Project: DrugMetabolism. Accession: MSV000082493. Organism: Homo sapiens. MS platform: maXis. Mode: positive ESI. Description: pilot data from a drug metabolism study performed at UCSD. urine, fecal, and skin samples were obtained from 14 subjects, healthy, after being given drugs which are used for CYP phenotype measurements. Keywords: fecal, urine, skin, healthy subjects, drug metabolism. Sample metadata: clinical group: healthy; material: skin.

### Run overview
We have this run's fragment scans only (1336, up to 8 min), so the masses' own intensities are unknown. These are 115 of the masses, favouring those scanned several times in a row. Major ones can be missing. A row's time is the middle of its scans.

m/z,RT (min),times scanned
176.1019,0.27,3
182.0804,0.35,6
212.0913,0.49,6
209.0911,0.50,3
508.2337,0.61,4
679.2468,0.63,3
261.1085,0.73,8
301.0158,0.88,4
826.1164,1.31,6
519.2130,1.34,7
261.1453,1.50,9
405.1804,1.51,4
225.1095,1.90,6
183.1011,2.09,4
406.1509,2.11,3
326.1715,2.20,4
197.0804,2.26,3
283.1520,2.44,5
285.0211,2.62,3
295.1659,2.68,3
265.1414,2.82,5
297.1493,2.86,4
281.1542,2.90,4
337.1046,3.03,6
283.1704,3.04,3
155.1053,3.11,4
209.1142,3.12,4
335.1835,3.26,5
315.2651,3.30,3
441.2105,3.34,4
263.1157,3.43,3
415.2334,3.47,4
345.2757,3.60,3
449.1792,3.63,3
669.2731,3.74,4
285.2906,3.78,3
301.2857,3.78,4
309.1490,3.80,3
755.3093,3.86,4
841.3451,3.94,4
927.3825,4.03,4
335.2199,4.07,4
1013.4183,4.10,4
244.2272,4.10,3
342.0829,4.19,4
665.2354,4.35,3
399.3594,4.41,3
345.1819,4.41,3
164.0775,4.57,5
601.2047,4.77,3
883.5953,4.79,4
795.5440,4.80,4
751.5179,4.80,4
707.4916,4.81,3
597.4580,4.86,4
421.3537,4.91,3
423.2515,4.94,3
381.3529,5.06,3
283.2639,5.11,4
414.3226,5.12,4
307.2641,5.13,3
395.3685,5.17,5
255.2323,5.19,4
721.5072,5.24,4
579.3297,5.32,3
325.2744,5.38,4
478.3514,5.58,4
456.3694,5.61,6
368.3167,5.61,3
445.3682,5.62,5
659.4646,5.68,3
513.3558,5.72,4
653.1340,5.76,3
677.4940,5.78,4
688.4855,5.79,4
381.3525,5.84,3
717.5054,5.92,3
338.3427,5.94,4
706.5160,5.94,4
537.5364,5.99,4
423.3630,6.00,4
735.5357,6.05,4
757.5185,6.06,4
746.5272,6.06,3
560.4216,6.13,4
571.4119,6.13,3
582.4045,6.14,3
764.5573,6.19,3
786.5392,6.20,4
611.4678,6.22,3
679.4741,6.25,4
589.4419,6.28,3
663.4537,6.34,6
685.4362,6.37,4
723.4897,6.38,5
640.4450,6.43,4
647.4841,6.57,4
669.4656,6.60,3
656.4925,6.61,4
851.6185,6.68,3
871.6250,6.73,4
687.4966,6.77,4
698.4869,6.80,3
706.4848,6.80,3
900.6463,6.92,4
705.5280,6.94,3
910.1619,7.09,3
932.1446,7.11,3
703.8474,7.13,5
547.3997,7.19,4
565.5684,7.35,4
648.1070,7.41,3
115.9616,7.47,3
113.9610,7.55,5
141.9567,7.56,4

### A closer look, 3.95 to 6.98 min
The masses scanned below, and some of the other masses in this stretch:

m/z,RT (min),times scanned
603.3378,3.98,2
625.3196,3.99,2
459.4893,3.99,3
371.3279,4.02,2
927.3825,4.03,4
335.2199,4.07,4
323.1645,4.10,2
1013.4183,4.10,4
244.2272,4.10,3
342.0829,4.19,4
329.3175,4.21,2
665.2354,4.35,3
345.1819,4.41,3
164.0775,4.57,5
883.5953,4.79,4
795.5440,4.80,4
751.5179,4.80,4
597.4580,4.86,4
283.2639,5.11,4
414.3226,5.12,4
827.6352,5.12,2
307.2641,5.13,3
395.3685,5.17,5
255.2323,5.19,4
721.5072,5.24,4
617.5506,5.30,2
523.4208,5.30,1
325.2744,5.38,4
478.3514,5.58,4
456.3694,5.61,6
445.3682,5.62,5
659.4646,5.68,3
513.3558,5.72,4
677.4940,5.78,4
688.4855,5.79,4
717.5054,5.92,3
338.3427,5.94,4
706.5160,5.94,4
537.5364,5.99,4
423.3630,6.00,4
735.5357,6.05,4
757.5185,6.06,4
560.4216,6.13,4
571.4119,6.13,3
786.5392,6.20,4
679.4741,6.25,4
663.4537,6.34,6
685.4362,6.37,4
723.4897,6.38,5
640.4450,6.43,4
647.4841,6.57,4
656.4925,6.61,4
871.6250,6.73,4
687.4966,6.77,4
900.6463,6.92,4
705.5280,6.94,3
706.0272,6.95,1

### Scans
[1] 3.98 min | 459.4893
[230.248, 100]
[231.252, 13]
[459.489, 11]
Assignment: Best ion formula, uncertain: C28H63N2O2+. This scan alone may not settle the call.
Assigned peaks:
  459.489 C28H63N2O2+ (precursor)
  230.248 C14H32NO+

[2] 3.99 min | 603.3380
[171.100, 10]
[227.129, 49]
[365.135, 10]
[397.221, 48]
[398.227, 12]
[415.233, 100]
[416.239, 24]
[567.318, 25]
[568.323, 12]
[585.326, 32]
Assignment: Best ion formula, uncertain: C30H51O12+.
Assigned peaks:
  585.326 C30H49O11+
  567.318 C30H47O10+
  415.233 C21H35O8+
  397.221 C21H33O7+
  227.129 C12H19O4+
  171.100 C9H15O3+

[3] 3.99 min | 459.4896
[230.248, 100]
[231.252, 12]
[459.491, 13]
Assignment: Best ion formula, uncertain: C28H63N2O2+. This scan alone may not settle the call.
Assigned peaks:
  459.491 C28H63N2O2+ (precursor)
  230.248 C14H32NO+

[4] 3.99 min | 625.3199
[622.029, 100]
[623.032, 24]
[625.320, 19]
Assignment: Best ion formula, uncertain: C30H50NaO12+. Another ion of the same compound would help confirm this. Much of the strong signal is not assigned to this ion.

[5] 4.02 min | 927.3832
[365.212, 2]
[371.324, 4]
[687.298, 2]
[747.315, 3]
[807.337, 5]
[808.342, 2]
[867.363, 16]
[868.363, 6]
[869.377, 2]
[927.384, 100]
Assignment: Neutral losses: C2H4O2 to 867.363, C6H12O6 to 747.315.

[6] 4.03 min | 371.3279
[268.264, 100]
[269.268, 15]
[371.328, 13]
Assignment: Best ion formula, uncertain: C21H43N2O3+.
Assigned peaks:
  371.328 C21H43N2O3+ (precursor)
  268.264 C17H34NO+

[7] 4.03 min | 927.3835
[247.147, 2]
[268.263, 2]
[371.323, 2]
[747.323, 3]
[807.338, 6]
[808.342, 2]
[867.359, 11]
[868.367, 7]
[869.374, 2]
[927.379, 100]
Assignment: Neutral losses: C2H4O2 to 867.359, C6H12O6 to 747.323.

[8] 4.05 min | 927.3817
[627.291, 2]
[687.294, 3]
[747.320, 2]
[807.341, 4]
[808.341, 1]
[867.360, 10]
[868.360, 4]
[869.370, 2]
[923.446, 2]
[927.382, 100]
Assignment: Neutral losses: C2H4O2 to 867.360, C6H12O6 to 747.320.

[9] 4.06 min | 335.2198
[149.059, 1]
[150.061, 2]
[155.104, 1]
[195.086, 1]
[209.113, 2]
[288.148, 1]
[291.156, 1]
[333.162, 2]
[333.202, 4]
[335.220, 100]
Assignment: Best ion formula, uncertain: C18H32NaO4+. This scan alone may not settle the call.

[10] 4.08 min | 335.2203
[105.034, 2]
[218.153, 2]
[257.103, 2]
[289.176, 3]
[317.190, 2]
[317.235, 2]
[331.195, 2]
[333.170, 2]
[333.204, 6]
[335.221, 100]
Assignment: The ion is C18H32NaO4+. This scan alone may not settle the call.

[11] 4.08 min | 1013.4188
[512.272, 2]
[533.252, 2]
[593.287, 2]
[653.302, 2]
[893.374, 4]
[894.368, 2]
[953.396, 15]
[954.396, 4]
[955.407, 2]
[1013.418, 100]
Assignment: Best ion formula, uncertain: C46H70NaO23+.
Assigned peaks:
  1013.418 C46H70NaO23+ (precursor)
  953.396 C44H66NaO21+

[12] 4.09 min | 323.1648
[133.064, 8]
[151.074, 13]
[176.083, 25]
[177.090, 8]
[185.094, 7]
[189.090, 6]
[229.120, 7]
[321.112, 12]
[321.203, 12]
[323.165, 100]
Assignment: The ion is C21H23O3+. This scan alone may not settle the call.
Assigned peaks:
  323.165 C21H23O3+ (precursor)
  229.120 C15H17O2+
  189.090 C12H13O2+
  185.094 C13H13O+
  177.090 C11H13O2+
  151.074 C9H11O2+
  133.064 C9H9O+

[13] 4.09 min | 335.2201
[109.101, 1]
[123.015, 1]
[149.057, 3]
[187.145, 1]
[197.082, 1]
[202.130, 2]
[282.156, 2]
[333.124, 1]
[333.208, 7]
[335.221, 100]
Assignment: Best ion formula, uncertain: C18H32NaO4+. This scan alone may not settle the call.

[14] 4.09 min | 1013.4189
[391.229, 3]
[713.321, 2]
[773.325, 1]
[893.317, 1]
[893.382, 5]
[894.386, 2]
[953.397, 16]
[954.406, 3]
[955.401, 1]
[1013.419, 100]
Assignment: Best ion formula, uncertain: C46H70NaO23+. This scan alone may not settle the call.

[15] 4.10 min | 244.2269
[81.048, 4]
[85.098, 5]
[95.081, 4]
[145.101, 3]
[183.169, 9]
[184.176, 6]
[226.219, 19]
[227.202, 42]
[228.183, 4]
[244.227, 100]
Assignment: The ion is C14H30NO2+. This scan alone may not settle the call.
Assigned peaks:
  244.227 C14H30NO2+ (precursor)
  227.202 C14H27O2+

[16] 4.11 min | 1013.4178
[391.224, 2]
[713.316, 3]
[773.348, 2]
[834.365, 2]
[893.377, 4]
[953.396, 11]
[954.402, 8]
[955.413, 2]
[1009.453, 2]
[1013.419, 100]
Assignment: Best ion formula, uncertain: C46H70NaO23+. This scan alone may not settle the call.

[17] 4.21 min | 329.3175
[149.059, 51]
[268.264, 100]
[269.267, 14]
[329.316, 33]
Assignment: [M+H]+ of C19H40N2O2; probably N,N-dimethyl-3-(tetradecanoylamino)propan-1-amine oxide, CCCCCCCCCCCCCC(=O)NCCC[N+](C)(C)[O-] or a near isomer.
Assigned peaks:
  329.316 C19H41N2O2+ (precursor)
  268.264 C17H34NO+

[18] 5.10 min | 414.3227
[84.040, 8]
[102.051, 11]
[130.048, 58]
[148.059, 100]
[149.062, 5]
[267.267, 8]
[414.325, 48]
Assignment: Level 2: Glu-C18:0 | C23H43NO5 | [M+H]+ | CCCCCCCCCCCCCCCCCC(=O)NC(CCC(=O)O)C(=O)O Branching and double-bond position are not determined by this spectrum.
Assigned peaks:
  267.267 C18H35O+
  148.059 C5H10NO4+
  130.048 C5H8NO3+

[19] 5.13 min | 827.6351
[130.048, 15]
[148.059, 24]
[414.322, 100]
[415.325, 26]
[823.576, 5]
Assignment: Comes out with scan 18, and the two masses fit one molecule, C23H43NO5, as [M+H]+ there and [2M+H]+ here. So this ion is probably C46H87N2O10+.
Assigned peaks:
  148.059 C5H10NO4+
  130.048 C5H8NO3+

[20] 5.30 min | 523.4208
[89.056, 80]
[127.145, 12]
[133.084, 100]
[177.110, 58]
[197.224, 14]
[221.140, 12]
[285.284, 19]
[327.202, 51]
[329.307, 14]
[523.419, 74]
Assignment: Likely formula C28H58O8 ([M+H]+, ion C28H59O8+). Class: Organooxygen compounds.
Assigned peaks:
  523.419 C28H59O8+ (precursor)
  329.307 C20H41O3+
  327.202 C14H31O8+
  197.224 C14H29+
Possible structures for C28H58O8 [M+H]+ (probability):
  45% CCCCCCCCCCCCCCOCCOCCOCCOCCOCCOCCOCCO
  55% none of these

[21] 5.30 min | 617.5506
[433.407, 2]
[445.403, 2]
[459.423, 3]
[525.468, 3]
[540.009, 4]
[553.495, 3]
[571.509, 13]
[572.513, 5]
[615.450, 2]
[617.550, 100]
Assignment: The ion is C40H73O4+. Class: Fatty Acyls.
Assigned peaks:
  617.550 C40H73O4+ (precursor)
  571.509 C38H67O3+
  553.495 C38H65O2+
  445.403 C30H53O2+

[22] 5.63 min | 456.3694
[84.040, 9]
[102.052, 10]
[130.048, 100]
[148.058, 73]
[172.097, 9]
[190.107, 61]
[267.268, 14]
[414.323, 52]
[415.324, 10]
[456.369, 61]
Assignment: Likely formula C26H49NO5 ([M+H]+, ion C26H50NO5+). Class: Carboxylic acids and derivatives.
Assigned peaks:
  456.369 C26H50NO5+ (precursor)
  414.323 C23H44NO5+
  267.268 C18H35O+
  190.107 C8H16NO4+
  172.097 C8H14NO3+
  148.058 C5H10NO4+
  130.048 C5H8NO3+
Possible structures for C26H49NO5 [M+H]+ (probability):
  12% CCCCCCCCCCCCCCCCCC(=O)NC(CCC(=O)O)C(=O)OC(C)C (in silico)
  6% CCCCCCCCCCCCCCCCCC(=O)NC(CCC(=O)OC(C)C)C(=O)O (in silico)
  82% none of these

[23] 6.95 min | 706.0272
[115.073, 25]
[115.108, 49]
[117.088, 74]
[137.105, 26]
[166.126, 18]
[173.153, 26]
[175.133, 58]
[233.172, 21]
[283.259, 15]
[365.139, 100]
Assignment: Formula C20H22BrF2N5O16 ([M+H]+), rings plus double bonds: 11. No structure assigned.
Assigned peaks:
  173.153 C10H21O2+
  137.105 C8H13N2+

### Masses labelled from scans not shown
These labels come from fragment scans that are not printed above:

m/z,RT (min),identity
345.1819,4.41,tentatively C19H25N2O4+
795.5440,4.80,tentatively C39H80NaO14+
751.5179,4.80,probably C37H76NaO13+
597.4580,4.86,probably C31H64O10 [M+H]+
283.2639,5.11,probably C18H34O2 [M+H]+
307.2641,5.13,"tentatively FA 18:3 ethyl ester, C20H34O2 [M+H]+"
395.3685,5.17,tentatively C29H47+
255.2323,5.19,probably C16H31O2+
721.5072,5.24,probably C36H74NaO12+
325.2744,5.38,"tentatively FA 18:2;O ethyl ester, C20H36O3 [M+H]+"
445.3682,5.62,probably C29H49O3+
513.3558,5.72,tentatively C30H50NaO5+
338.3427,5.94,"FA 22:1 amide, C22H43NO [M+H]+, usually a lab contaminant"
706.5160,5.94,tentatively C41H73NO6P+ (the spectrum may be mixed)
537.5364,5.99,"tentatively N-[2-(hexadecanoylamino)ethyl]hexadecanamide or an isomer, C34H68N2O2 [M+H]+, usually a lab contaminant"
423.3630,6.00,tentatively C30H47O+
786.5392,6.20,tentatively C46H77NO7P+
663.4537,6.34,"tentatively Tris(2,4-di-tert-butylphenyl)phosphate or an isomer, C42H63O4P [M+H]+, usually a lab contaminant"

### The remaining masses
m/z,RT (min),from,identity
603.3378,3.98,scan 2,tentatively C30H51O12+
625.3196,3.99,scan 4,tentatively C30H50NaO12+ (the spectrum may be mixed)
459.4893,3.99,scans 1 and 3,tentatively C28H63N2O2+
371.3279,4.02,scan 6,tentatively C21H43N2O3+
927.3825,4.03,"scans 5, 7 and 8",unknown
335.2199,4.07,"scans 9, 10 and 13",tentatively C18H32NaO4+
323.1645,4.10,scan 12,probably C21H23O3+
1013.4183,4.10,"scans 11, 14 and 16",tentatively C46H70NaO23+
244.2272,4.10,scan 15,probably C14H30NO2+
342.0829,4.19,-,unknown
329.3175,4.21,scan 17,"likely N,N-dimethyl-3-(tetradecanoylamino)propan-1-amine oxide or an isomer, C19H40N2O2 [M+H]+, usually a lab contaminant"
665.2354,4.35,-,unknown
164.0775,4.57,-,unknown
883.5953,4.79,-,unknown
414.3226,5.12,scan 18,"putatively Glu-C18:0 or an isomer, C23H43NO5 [M+H]+"
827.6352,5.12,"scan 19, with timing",probably [2M+H]+ of the molecule that gives 414.3226 (putatively Glu-C18:0 or an isomer)
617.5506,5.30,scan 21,C40H73O4+
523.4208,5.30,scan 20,probably C28H58O8 [M+H]+
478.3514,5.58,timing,probably [M+Na]+ of the molecule that gives 456.3694 (C26H49NO5)
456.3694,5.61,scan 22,probably C26H49NO5 [M+H]+
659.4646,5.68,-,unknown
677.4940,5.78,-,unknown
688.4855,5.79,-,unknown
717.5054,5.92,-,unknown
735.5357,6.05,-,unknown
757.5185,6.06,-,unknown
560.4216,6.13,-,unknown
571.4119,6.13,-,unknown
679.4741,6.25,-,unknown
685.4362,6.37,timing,"probably [M+Na]+ of the molecule that gives 663.4537 (tentatively Tris(2,4-di-tert-butylphenyl)phosphate or an isomer), usually a lab contaminant"
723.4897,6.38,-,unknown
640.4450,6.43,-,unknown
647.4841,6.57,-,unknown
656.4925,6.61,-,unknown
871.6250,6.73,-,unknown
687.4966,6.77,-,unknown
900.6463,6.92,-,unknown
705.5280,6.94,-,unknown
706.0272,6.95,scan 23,probably C20H22BrF2N5O16 [M+H]+

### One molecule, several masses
- At 5.12 min, 2 masses probably come from one molecule, putatively Glu-C18:0 or an isomer (C23H43NO5): 414.3226 [M+H]+ and 827.6352 [2M+H]+.
- At 5.61 min, 2 masses probably come from one molecule, C26H49NO5: 456.3694 [M+H]+ and 478.3514 [M+Na]+.
- At 6.34 min, 2 masses probably come from one molecule, tentatively Tris(2,4-di-tert-butylphenyl)phosphate or an isomer (C42H63O4P), usually a lab contaminant: 663.4537 [M+H]+ and 685.4362 [M+Na]+.